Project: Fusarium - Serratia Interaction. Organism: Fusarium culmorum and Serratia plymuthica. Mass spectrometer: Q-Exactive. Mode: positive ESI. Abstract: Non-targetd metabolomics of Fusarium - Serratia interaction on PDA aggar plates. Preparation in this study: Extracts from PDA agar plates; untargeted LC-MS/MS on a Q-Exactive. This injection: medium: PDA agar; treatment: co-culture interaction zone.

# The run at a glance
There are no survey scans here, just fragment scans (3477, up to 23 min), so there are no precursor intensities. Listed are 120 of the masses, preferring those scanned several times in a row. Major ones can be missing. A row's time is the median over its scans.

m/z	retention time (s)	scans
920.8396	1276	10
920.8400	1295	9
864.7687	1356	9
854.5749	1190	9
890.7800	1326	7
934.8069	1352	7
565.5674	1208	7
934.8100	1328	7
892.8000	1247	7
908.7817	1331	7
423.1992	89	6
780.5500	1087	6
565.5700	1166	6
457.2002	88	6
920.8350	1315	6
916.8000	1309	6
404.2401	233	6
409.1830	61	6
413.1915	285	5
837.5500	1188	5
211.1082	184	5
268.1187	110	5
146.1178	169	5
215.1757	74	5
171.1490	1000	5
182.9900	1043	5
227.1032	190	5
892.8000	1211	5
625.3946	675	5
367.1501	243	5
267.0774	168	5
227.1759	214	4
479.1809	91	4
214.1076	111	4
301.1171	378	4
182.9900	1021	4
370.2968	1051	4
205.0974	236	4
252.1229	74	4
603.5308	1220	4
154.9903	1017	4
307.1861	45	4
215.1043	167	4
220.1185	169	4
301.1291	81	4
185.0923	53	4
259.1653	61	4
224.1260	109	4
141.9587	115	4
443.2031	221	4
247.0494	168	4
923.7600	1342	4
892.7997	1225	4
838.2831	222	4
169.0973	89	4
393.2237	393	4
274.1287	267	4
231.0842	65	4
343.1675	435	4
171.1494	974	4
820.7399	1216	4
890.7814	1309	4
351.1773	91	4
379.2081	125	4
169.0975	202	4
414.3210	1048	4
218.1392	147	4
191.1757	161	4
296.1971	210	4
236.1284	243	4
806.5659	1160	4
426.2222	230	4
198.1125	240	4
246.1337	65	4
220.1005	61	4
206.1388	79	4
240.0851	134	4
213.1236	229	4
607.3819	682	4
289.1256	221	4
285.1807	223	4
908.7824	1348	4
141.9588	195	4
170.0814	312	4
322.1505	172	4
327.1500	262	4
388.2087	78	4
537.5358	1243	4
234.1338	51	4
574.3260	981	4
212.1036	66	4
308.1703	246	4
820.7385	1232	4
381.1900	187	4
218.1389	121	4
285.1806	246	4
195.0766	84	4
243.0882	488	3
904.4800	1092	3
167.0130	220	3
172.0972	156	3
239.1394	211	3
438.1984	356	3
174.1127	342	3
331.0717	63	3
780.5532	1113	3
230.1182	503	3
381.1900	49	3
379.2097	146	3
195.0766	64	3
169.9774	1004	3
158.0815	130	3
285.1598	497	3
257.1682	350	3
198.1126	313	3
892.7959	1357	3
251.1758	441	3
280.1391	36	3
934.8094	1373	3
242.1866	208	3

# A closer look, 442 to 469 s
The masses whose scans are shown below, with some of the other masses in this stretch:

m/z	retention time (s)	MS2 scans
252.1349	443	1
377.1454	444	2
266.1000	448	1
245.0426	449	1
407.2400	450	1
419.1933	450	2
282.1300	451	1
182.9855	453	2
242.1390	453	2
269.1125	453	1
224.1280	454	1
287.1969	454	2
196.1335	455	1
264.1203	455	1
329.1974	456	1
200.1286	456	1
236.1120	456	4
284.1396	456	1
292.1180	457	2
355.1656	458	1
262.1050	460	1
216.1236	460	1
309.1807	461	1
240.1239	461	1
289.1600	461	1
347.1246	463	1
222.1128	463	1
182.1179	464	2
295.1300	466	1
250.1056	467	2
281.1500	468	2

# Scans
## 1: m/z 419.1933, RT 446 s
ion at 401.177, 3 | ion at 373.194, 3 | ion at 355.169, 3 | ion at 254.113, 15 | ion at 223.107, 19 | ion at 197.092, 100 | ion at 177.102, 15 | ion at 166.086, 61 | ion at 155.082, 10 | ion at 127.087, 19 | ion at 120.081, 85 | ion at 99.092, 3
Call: C20H27N4O6+; most likely C20H26N4O6 as [M+H]+. No structure assigned. (p = 0.96).
Peak formulas, by exact mass:
- 120.081 C8H10N+
- 127.087 C6H11N2O+
- 155.082 C7H11N2O2+
- 166.086 C9H12NO2+
- 177.102 C10H13N2O+
- 197.092 C9H13N2O3+
- 223.107 C11H15N2O3+
- 254.113 C11H16N3O4+

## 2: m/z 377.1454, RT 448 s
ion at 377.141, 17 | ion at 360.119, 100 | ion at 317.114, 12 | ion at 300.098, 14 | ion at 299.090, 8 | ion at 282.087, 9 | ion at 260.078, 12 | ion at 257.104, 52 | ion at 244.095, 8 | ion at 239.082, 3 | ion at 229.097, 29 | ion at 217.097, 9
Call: [M+H]+ of C17H20N4O6, probably Riboflavin, Cc1cc2nc3c(=O)[nH]c(=O)nc-3n(CC(O)C(O)C(O)CO)c2cc1C. (p = 0.83). Likely class: Pteridines and derivatives.
Peak formulas, by exact mass:
- 217.097 C12H13N2O2+
- 229.097 C13H13N2O2+
- 257.104 C13H13N4O2+ (piece *Cn1c2nc(=O)[nH]c(=O)c-2nc2cc(C)c(C)cc21)
- 260.078 C13H12N2O4+•
- 282.087 C15H12N3O3+
- 300.098 C15H14N3O4+ (C2H7NO2 lost)
- 317.114 C16H17N2O5+ (CH4N2O lost)
- 360.119 C17H18N3O6+ (NH3 lost)
Candidates for C17H20N4O6 [M+H]+, with the chance of each:
- 0.83 Riboflavin, Cc1cc2nc3c(=O)[nH]c(=O)nc-3n(CC(O)C(O)C(O)CO)c2cc1C
- 0.17 none of these

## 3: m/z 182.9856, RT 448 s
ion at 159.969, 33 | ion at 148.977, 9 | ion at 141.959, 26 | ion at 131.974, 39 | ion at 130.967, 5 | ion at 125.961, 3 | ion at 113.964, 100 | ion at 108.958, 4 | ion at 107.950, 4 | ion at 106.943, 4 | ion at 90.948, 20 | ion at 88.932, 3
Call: Reads as inorganic or metal-containing ion. (p = 0.80)

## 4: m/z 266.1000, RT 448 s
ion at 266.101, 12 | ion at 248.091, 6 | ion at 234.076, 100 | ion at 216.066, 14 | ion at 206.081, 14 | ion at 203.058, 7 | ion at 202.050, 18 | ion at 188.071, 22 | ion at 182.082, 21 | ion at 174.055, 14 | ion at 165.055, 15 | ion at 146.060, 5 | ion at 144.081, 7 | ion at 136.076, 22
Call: Ion formula probably C13H16NO5+. (p = 0.71).
Peak formulas, by exact mass:
- 136.076 C8H10NO+
- 144.081 C10H10N+
- 146.060 C9H8NO+
- 165.055 C9H9O3+
- 174.055 C10H8NO2+ (C3H8O3 lost)
- 182.082 C9H12NO3+ (C4H4O2 lost)
- 188.071 C11H10NO2+ (C2H6O3 lost)
- 202.050 C11H8NO3+
- 206.081 C11H12NO3+ (C2H4O2 lost)
- 216.066 C12H10NO3+
- 234.076 C12H12NO4+ (CH4O lost)
- 248.091 C13H14NO4+ (H2O lost)
- 266.101 C13H16NO5+ (precursor)

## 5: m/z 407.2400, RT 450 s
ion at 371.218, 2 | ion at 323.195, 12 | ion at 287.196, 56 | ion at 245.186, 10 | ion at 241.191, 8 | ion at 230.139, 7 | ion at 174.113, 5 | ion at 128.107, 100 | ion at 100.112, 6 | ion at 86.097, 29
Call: Tentative formulas, best first: C18H35N2O8+, score 0.33. Neutral losses: C6H10O5 to 245.186. Fragments with one fitting formula: 100.112 C6H14N+, 86.097 C5H12N+. Commonly read as 86.097 (leucine or isoleucine immonium), though other structures fit.

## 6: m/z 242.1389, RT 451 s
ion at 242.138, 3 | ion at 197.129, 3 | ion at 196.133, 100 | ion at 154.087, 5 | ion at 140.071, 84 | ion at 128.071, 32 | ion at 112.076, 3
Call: C12H20NO4+; most likely C12H19NO4 as [M+H]+. No structure assigned. (p = 0.98). Likely class: Carboxylic acids and derivatives.
Peak formulas, by exact mass:
- 128.071 C6H10NO2+
- 140.071 C7H10NO2+
- 154.087 C8H12NO2+ (C4H8O2 lost)
- 196.133 C11H18NO2+ (CH2O2 lost)
- 242.138 C12H20NO4+ (precursor)
Candidates for C12H19NO4 [M+H]+, with the chance of each:
- 0.05 2-(3-ethyl-4-hydroxy-5-oxo-2H-pyrrol-1-yl)hexanoic acid, CCCCC(C(=O)O)N1CC(CC)=C(O)C1=O
- 0.05 4-methyl-2-(4-methyl-2,6-dioxopiperidin-1-yl)pentanoic acid, CC(C)CC(C(=O)O)N1C(=O)CC(C)CC1=O
- 0.04 2-(2,7-dioxoazepan-1-yl)-3-methylpentanoic acid, CCC(C)C(C(=O)O)N1C(=O)CCCCC1=O
- 0.04 CC(=O)C1CCC(=O)N1C(CC(C)C)C(=O)O (in silico)
- 0.82 none of these

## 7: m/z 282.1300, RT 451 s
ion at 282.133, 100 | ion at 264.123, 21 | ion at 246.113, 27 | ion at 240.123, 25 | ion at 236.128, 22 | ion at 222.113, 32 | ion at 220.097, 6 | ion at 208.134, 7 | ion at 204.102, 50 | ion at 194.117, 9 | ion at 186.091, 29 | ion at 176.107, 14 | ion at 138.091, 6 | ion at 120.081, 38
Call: Fragments with one fitting formula: 120.081 C8H10N+. Commonly read as 120.081 (phenylalanine immonium), though other structures fit.

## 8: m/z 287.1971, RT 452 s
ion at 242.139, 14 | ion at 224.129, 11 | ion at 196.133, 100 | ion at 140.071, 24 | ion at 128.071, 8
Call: Composition C14H27N2O4+; not identified further. (p = 0.99).
Peak formulas, by exact mass:
- 128.071 C6H10NO2+
- 140.071 C7H10NO2+
- 196.133 C11H18NO2+ (C3H9NO2 lost)
- 224.129 C12H18NO3+
- 242.139 C12H20NO4+ (C2H7N lost)

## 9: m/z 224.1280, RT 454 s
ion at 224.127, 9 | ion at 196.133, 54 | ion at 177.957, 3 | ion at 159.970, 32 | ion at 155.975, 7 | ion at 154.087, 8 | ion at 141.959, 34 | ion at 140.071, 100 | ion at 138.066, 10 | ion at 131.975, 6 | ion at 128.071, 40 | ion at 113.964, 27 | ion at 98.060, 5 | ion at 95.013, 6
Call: Ion formula probably C12H18NO3+. (p = 0.81).
Peak formulas, by exact mass:
- 95.013 C5H3O2+
- 98.060 C5H8NO+
- 128.071 C6H10NO2+ (C6H8O lost)
- 140.071 C7H10NO2+ (C5H8O lost)
- 154.087 C8H12NO2+ (C4H6O lost)
- 196.133 C11H18NO2+ (CO lost)
- 224.127 C12H18NO3+ (precursor)

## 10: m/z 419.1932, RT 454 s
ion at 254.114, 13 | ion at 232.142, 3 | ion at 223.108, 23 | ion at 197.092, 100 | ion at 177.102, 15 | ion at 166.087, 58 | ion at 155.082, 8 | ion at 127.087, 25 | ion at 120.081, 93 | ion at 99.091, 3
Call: C20H27N4O6+; most likely C20H26N4O6 as [M+H]+. No structure assigned. (p = 0.96).
Peak formulas, by exact mass:
- 120.081 C8H10N+
- 127.087 C6H11N2O+
- 155.082 C7H11N2O2+
- 166.087 C9H12NO2+
- 177.102 C10H13N2O+
- 197.092 C9H13N2O3+
- 223.108 C11H15N2O3+
- 254.114 C11H16N3O4+

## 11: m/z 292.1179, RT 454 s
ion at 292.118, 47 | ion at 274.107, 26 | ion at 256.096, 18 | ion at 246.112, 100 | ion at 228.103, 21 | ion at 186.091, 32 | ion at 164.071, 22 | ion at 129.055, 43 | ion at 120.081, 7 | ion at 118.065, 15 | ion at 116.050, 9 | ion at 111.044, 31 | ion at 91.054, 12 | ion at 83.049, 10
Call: Composition C15H18NO5+; not identified further. (p = 1.00).
Peak formulas, by exact mass:
- 83.049 C5H7O+
- 91.054 C7H7+
- 111.044 C6H7O2+
- 116.050 C8H6N+
- 118.065 C8H8N+
- 120.081 C8H10N+
- 129.055 C6H9O3+
- 164.071 C9H10NO2+
- 186.091 C12H12NO+
- 228.103 C14H14NO2+ (CH2O2 + H2O lost)
- 246.112 C14H16NO3+ (CH2O2 lost)
- 256.096 C15H14NO3+ (2 H2O lost)
- 274.107 C15H16NO4+ (H2O lost)
- 292.118 C15H18NO5+ (precursor)

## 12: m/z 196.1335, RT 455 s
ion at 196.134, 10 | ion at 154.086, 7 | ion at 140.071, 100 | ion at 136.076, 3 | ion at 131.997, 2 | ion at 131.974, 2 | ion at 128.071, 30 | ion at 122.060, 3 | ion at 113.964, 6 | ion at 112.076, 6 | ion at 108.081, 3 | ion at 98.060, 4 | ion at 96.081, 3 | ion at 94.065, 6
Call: Composition C11H18NO2+; not identified further. (p = 1.00).
Peak formulas, by exact mass:
- 94.065 C6H8N+
- 98.060 C5H8NO+ (C6H10O lost)
- 112.076 C6H10NO+ (C5H8O lost)
- 128.071 C6H10NO2+ (C5H8 lost)
- 140.071 C7H10NO2+ (C4H8 lost)
- 154.086 C8H12NO2+ (C3H6 lost)
- 196.134 C11H18NO2+ (precursor)

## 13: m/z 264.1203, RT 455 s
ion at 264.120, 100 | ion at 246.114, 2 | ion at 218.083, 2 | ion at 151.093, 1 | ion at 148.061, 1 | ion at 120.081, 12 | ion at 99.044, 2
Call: Comes out with scan 6, and the two masses fit one molecule, C12H19NO4, as [M+H]+ there and [M+Na]+ here. The ion is then C12H19NNaO4+.
Peak formulas, by exact mass:
- 99.044 C5H7O2+
- 120.081 C8H10N+
- 148.061 C5H10NO4+
- 264.120 C12H19NNaO4+ (precursor)

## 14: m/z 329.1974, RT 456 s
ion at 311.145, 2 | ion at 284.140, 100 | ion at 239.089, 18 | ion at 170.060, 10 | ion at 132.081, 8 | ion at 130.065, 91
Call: Tentative formulas, best first: C18H25N4O2+, score 0.78. Top candidate: [M+H]+ of C18H24N4O2. If C18H25N4O2+: assigned ions: 284.140 C16H18N3O2+, 170.060 C11H8NO+, 132.081 C9H10N+, 130.065 C9H8N+. Neutral losses: C2H7N to 284.140.

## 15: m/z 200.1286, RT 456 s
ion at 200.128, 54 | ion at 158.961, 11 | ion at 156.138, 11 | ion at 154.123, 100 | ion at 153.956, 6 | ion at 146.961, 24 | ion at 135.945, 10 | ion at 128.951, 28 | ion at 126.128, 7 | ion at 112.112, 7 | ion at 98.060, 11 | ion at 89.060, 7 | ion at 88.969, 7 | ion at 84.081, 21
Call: Composition C10H18NO3+; not identified further. (p = 0.99).
Peak formulas, by exact mass:
- 84.081 C5H10N+
- 89.060 C4H9O2+
- 98.060 C5H8NO+
- 112.112 C7H14N+ (C3H4O3 lost)
- 126.128 C8H16N+ (C2H2O3 lost)
- 154.123 C9H16NO+ (CH2O2 lost)
- 156.138 C9H18NO+ (CO2 lost)
- 200.128 C10H18NO3+ (precursor)

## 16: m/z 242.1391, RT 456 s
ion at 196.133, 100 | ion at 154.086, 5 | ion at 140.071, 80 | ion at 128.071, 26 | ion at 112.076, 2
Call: C12H20NO4+; most likely C12H19NO4 as [M+H]+. No structure assigned. (p = 0.98). Likely class: Carboxylic acids and derivatives.
Peak formulas, by exact mass:
- 128.071 C6H10NO2+
- 140.071 C7H10NO2+
- 154.086 C8H12NO2+ (C4H8O2 lost)
- 196.133 C11H18NO2+ (CH2O2 lost)
Candidates for C12H19NO4 [M+H]+, with the chance of each:
- 0.05 2-(3-ethyl-4-hydroxy-5-oxo-2H-pyrrol-1-yl)hexanoic acid, CCCCC(C(=O)O)N1CC(CC)=C(O)C1=O
- 0.05 4-methyl-2-(4-methyl-2,6-dioxopiperidin-1-yl)pentanoic acid, CC(C)CC(C(=O)O)N1C(=O)CC(C)CC1=O
- 0.04 2-(2,7-dioxoazepan-1-yl)-3-methylpentanoic acid, CCC(C)C(C(=O)O)N1C(=O)CCCCC1=O
- 0.04 CC(=O)C1CCC(=O)N1C(CC(C)C)C(=O)O (in silico)
- 0.82 none of these

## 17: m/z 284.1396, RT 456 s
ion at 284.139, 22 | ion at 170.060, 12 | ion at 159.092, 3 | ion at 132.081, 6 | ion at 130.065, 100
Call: C16H17N3O2, seen as [M+H]+. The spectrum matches cyclo(L-Trp-L-Pro), O=C1NC(Cc2c[nH]c3ccccc23)C(=O)N2CCCC12 (MSI level 2). Belongs to Organic acids and derivatives > Carboxylic acids and derivatives.
Peak formulas, by exact mass:
- 130.065 C9H8N+ indolylmethyl (quinolinium)
- 132.081 C9H10N+ (piece *Cc1c[nH]c2ccccc12)
- 159.092 C10H11N2+ tryptophan immonium
- 170.060 C11H8NO+
- 284.139 C16H18N3O2+ (precursor)

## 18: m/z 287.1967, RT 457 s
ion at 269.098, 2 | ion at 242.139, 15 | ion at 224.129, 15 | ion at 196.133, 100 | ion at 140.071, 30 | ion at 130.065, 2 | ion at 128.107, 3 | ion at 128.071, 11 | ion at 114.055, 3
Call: Composition C14H27N2O4+; not identified further. (p = 0.99).
Peak formulas, by exact mass:
- 128.071 C6H10NO2+
- 140.071 C7H10NO2+
- 196.133 C11H18NO2+ (C3H9NO2 lost)
- 224.129 C12H18NO3+
- 242.139 C12H20NO4+ (C2H7N lost)

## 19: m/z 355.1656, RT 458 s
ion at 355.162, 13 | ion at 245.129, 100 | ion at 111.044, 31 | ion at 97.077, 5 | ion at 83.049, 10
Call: C20H23N2O4+; most likely C20H22N2O4 as [M+H]+. No structure assigned. (p = 0.82).
Peak formulas, by exact mass:
- 83.049 C5H7O+
- 97.077 C5H9N2+
- 111.044 C6H7O2+
- 245.129 C14H17N2O2+
- 355.162 C20H23N2O4+ (precursor)
Candidates for C20H22N2O4 [M+H]+, with the chance of each:
- 0.28 N#Cc1ccc(OCC2COC3CN(C(=O)C4C5COCC54)CC23)cc1
- 0.10 O=C1C2CCCN(C(=O)C3=CCCCO3)C2C(=O)N1Cc1ccccc1
- 0.62 none of these

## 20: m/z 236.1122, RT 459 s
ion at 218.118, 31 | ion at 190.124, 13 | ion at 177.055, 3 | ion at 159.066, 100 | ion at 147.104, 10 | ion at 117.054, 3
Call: [M+NH4]+ of C9H14O6; probably triacetin, CC(=O)OCC(COC(C)=O)OC(C)=O or a near isomer. (p = 0.74).
Peak formulas, by exact mass:
- 159.066 C7H11O4+ (C2H7NO2 lost)
Candidates for C9H14O6 [M+NH4]+, with the chance of each:
- 0.40 triacetin, CC(=O)OCC(COC(C)=O)OC(C)=O
- 0.04 1,1-diacetyloxypropan-2-yl acetate, CC(=O)OC(C)C(OC(C)=O)OC(C)=O
- 0.56 none of these

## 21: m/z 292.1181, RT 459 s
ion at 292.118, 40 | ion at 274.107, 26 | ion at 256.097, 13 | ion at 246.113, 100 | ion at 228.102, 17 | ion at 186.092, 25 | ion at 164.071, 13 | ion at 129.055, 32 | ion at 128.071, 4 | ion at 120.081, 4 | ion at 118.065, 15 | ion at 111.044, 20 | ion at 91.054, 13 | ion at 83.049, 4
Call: Composition C15H18NO5+; not identified further. (p = 1.00).
Peak formulas, by exact mass:
- 83.049 C5H7O+
- 91.054 C7H7+
- 111.044 C6H7O2+
- 118.065 C8H8N+
- 129.055 C6H9O3+
- 164.071 C9H10NO2+
- 186.092 C12H12NO+
- 228.102 C14H14NO2+ (CH2O2 + H2O lost)
- 246.113 C14H16NO3+ (CH2O2 lost)
- 256.097 C15H14NO3+ (2 H2O lost)
- 274.107 C15H16NO4+ (H2O lost)
- 292.118 C15H18NO5+ (precursor)

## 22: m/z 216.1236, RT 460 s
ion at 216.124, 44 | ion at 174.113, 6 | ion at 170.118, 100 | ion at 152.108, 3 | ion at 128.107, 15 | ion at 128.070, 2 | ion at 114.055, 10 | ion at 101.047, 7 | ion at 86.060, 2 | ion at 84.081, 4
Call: C10H18NO4+; most likely C10H17NO4 as [M+H]+. No structure assigned. (p = 0.97). Likely class: Carboxylic acids and derivatives.
Peak formulas, by exact mass:
- 114.055 C5H8NO2+
- 128.107 C7H14NO+ (C3H4O3 lost)
- 170.118 C9H16NO2+ (CH2O2 lost)
- 174.113 C8H16NO3+ (C2H2O lost)
- 216.124 C10H18NO4+ (precursor)

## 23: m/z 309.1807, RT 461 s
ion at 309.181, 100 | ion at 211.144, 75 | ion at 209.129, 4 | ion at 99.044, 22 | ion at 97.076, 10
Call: Ion formula probably C16H25N2O4+. (p = 0.75).
Peak formulas, by exact mass:
- 97.076 C5H9N2+
- 99.044 C5H7O2+
- 209.129 C11H17N2O2+
- 211.144 C11H19N2O2+ (C5H6O2 lost)
- 309.181 C16H25N2O4+ (precursor)

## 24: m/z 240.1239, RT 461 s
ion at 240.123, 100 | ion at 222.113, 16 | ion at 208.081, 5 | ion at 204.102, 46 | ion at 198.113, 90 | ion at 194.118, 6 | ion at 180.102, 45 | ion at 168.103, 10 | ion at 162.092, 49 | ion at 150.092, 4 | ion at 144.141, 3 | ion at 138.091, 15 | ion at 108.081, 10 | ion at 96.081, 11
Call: C12H18NO4+; most likely C12H17NO4 as [M+H]+. No structure assigned. (p = 0.94).
Peak formulas, by exact mass:
- 96.081 C6H10N+
- 108.081 C7H10N+
- 138.091 C8H12NO+
- 150.092 C9H12NO+ (C3H6O3 lost)
- 162.092 C10H12NO+ (C2H6O3 lost)
- 168.103 C9H14NO2+ (C3H4O2 lost)
- 180.102 C10H14NO2+ (C2H4O2 lost)
- 194.118 C11H16NO2+ (CH2O2 lost)
- 198.113 C10H16NO3+ (C2H2O lost)
- 204.102 C12H14NO2+ (2 H2O lost)
- 222.113 C12H16NO3+ (H2O lost)
- 240.123 C12H18NO4+ (precursor)

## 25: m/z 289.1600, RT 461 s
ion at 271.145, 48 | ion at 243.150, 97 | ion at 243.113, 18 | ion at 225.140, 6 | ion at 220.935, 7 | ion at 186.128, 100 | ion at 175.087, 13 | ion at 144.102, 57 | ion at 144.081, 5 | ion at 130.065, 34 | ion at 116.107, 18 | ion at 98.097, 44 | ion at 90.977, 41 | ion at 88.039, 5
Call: Fragments with one fitting formula: 144.102 C7H14NO2+, 98.097 C6H12N+.

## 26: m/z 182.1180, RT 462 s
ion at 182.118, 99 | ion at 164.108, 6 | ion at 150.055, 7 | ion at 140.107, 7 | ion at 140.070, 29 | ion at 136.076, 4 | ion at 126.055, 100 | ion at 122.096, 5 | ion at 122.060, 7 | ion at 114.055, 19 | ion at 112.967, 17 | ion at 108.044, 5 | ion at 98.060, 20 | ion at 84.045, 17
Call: C10H16NO2+; most likely C10H15NO2 as [M+H]+. No structure assigned. (p = 0.94).
Peak formulas, by exact mass:
- 84.045 C4H6NO+ (C6H10O lost)
- 98.060 C5H8NO+ (C5H8O lost)
- 108.044 C6H6NO+ (C4H10O lost)
- 114.055 C5H8NO2+ (C5H8 lost)
- 122.060 C7H8NO+ (C3H8O lost)
- 122.096 C8H12N+ (C2H4O2 lost)
- 126.055 C6H8NO2+ (C4H8 lost)
- 140.070 C7H10NO2+ (C3H6 lost)
- 140.107 C8H14NO+ (C2H2O lost)
- 164.108 C10H14NO+ (H2O lost)
- 182.118 C10H16NO2+ (precursor)

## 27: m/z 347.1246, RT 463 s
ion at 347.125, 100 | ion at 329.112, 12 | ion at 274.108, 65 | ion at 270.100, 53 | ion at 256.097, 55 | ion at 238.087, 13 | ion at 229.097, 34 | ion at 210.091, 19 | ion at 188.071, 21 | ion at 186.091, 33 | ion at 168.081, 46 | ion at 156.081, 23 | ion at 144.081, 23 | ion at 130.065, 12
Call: C17H19N2O6+; most likely C17H18N2O6 as [M+H]+. No structure assigned. (p = 0.97).
Peak formulas, by exact mass:
- 130.065 C9H8N+
- 144.081 C10H10N+
- 156.081 C11H10N+
- 168.081 C12H10N+
- 186.091 C12H12NO+
- 188.071 C11H10NO2+
- 210.091 C14H12NO+
- 229.097 C13H13N2O2+
- 238.087 C15H12NO2+
- 256.097 C15H14NO3+ (C2H5NO3 lost)
- 270.100 C15H14N2O3+•
- 274.108 C15H16NO4+ (C2H3NO2 lost)
- 347.125 C17H19N2O6+ (precursor)

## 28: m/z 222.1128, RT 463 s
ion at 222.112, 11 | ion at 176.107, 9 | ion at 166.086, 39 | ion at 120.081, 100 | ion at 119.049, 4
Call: Composition C12H16NO3+; not identified further. (p = 1.00). Likely class: Carboxylic acids and derivatives.
Peak formulas, by exact mass:
- 120.081 C8H10N+
- 166.086 C9H12NO2+ (C3H4O lost)
- 176.107 C11H14NO+ (CH2O2 lost)
- 222.112 C12H16NO3+ (precursor)

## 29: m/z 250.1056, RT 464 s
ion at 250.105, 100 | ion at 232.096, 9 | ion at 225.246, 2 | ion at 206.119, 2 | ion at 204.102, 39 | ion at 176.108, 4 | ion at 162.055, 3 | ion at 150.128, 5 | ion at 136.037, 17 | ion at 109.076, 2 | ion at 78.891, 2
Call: Composition C11H17NNaO4+; not identified further. Another ion of the same compound would help confirm this.

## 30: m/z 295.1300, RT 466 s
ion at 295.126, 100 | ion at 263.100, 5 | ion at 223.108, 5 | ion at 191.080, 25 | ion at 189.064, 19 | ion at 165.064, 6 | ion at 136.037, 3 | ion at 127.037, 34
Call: No confident match or formula.

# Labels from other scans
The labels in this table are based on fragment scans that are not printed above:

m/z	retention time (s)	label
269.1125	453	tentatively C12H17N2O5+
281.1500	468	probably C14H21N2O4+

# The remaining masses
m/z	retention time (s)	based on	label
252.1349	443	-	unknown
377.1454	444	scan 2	likely Riboflavin, C17H20N4O6 [M+H]+
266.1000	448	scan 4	tentatively C13H16NO5+
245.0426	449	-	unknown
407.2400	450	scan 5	unknown
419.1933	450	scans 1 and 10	probably C20H26N4O6 [M+H]+
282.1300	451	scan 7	unknown
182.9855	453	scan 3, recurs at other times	probably an inorganic or metal-containing ion (perhaps background, or a peak's tail)
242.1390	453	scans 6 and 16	probably C12H19NO4 [M+H]+
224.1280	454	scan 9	tentatively C12H18NO3+
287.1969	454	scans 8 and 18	C14H27N2O4+
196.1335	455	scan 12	C11H18NO2+
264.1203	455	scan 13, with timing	probably [M+Na]+ of the molecule that gives 242.1390 (C12H19NO4)
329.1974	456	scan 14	unknown
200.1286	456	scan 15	C10H18NO3+
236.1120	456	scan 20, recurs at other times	likely triacetin or an isomer, C9H14O6 [M+NH4]+ (perhaps background, or a peak's tail)
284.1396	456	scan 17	putatively cyclo(L-Trp-L-Pro), C16H17N3O2 [M+H]+
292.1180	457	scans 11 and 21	C15H18NO5+
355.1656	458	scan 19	probably C20H22N2O4 [M+H]+
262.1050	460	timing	probably [M+Na]+ of the molecule that gives 240.1239 (C12H17NO4)
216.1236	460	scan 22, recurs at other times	probably C10H17NO4 [M+H]+ (perhaps background, or a peak's tail)
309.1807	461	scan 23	tentatively C16H25N2O4+
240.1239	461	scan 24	probably C12H17NO4 [M+H]+
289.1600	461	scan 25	unknown
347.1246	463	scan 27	probably C17H18N2O6 [M+H]+
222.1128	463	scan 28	C12H16NO3+
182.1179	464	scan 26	probably C10H15NO2 [M+H]+
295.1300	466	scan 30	unknown
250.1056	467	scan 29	probably C11H17NNaO4+

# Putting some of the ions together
- At 453 s, 2 masses probably come from one molecule, C12H19NO4: 242.1390 [M+H]+ and 264.1203 [M+Na]+.
- At 461 s, 2 masses probably come from one molecule, C12H17NO4: 240.1239 [M+H]+ and 262.1050 [M+Na]+.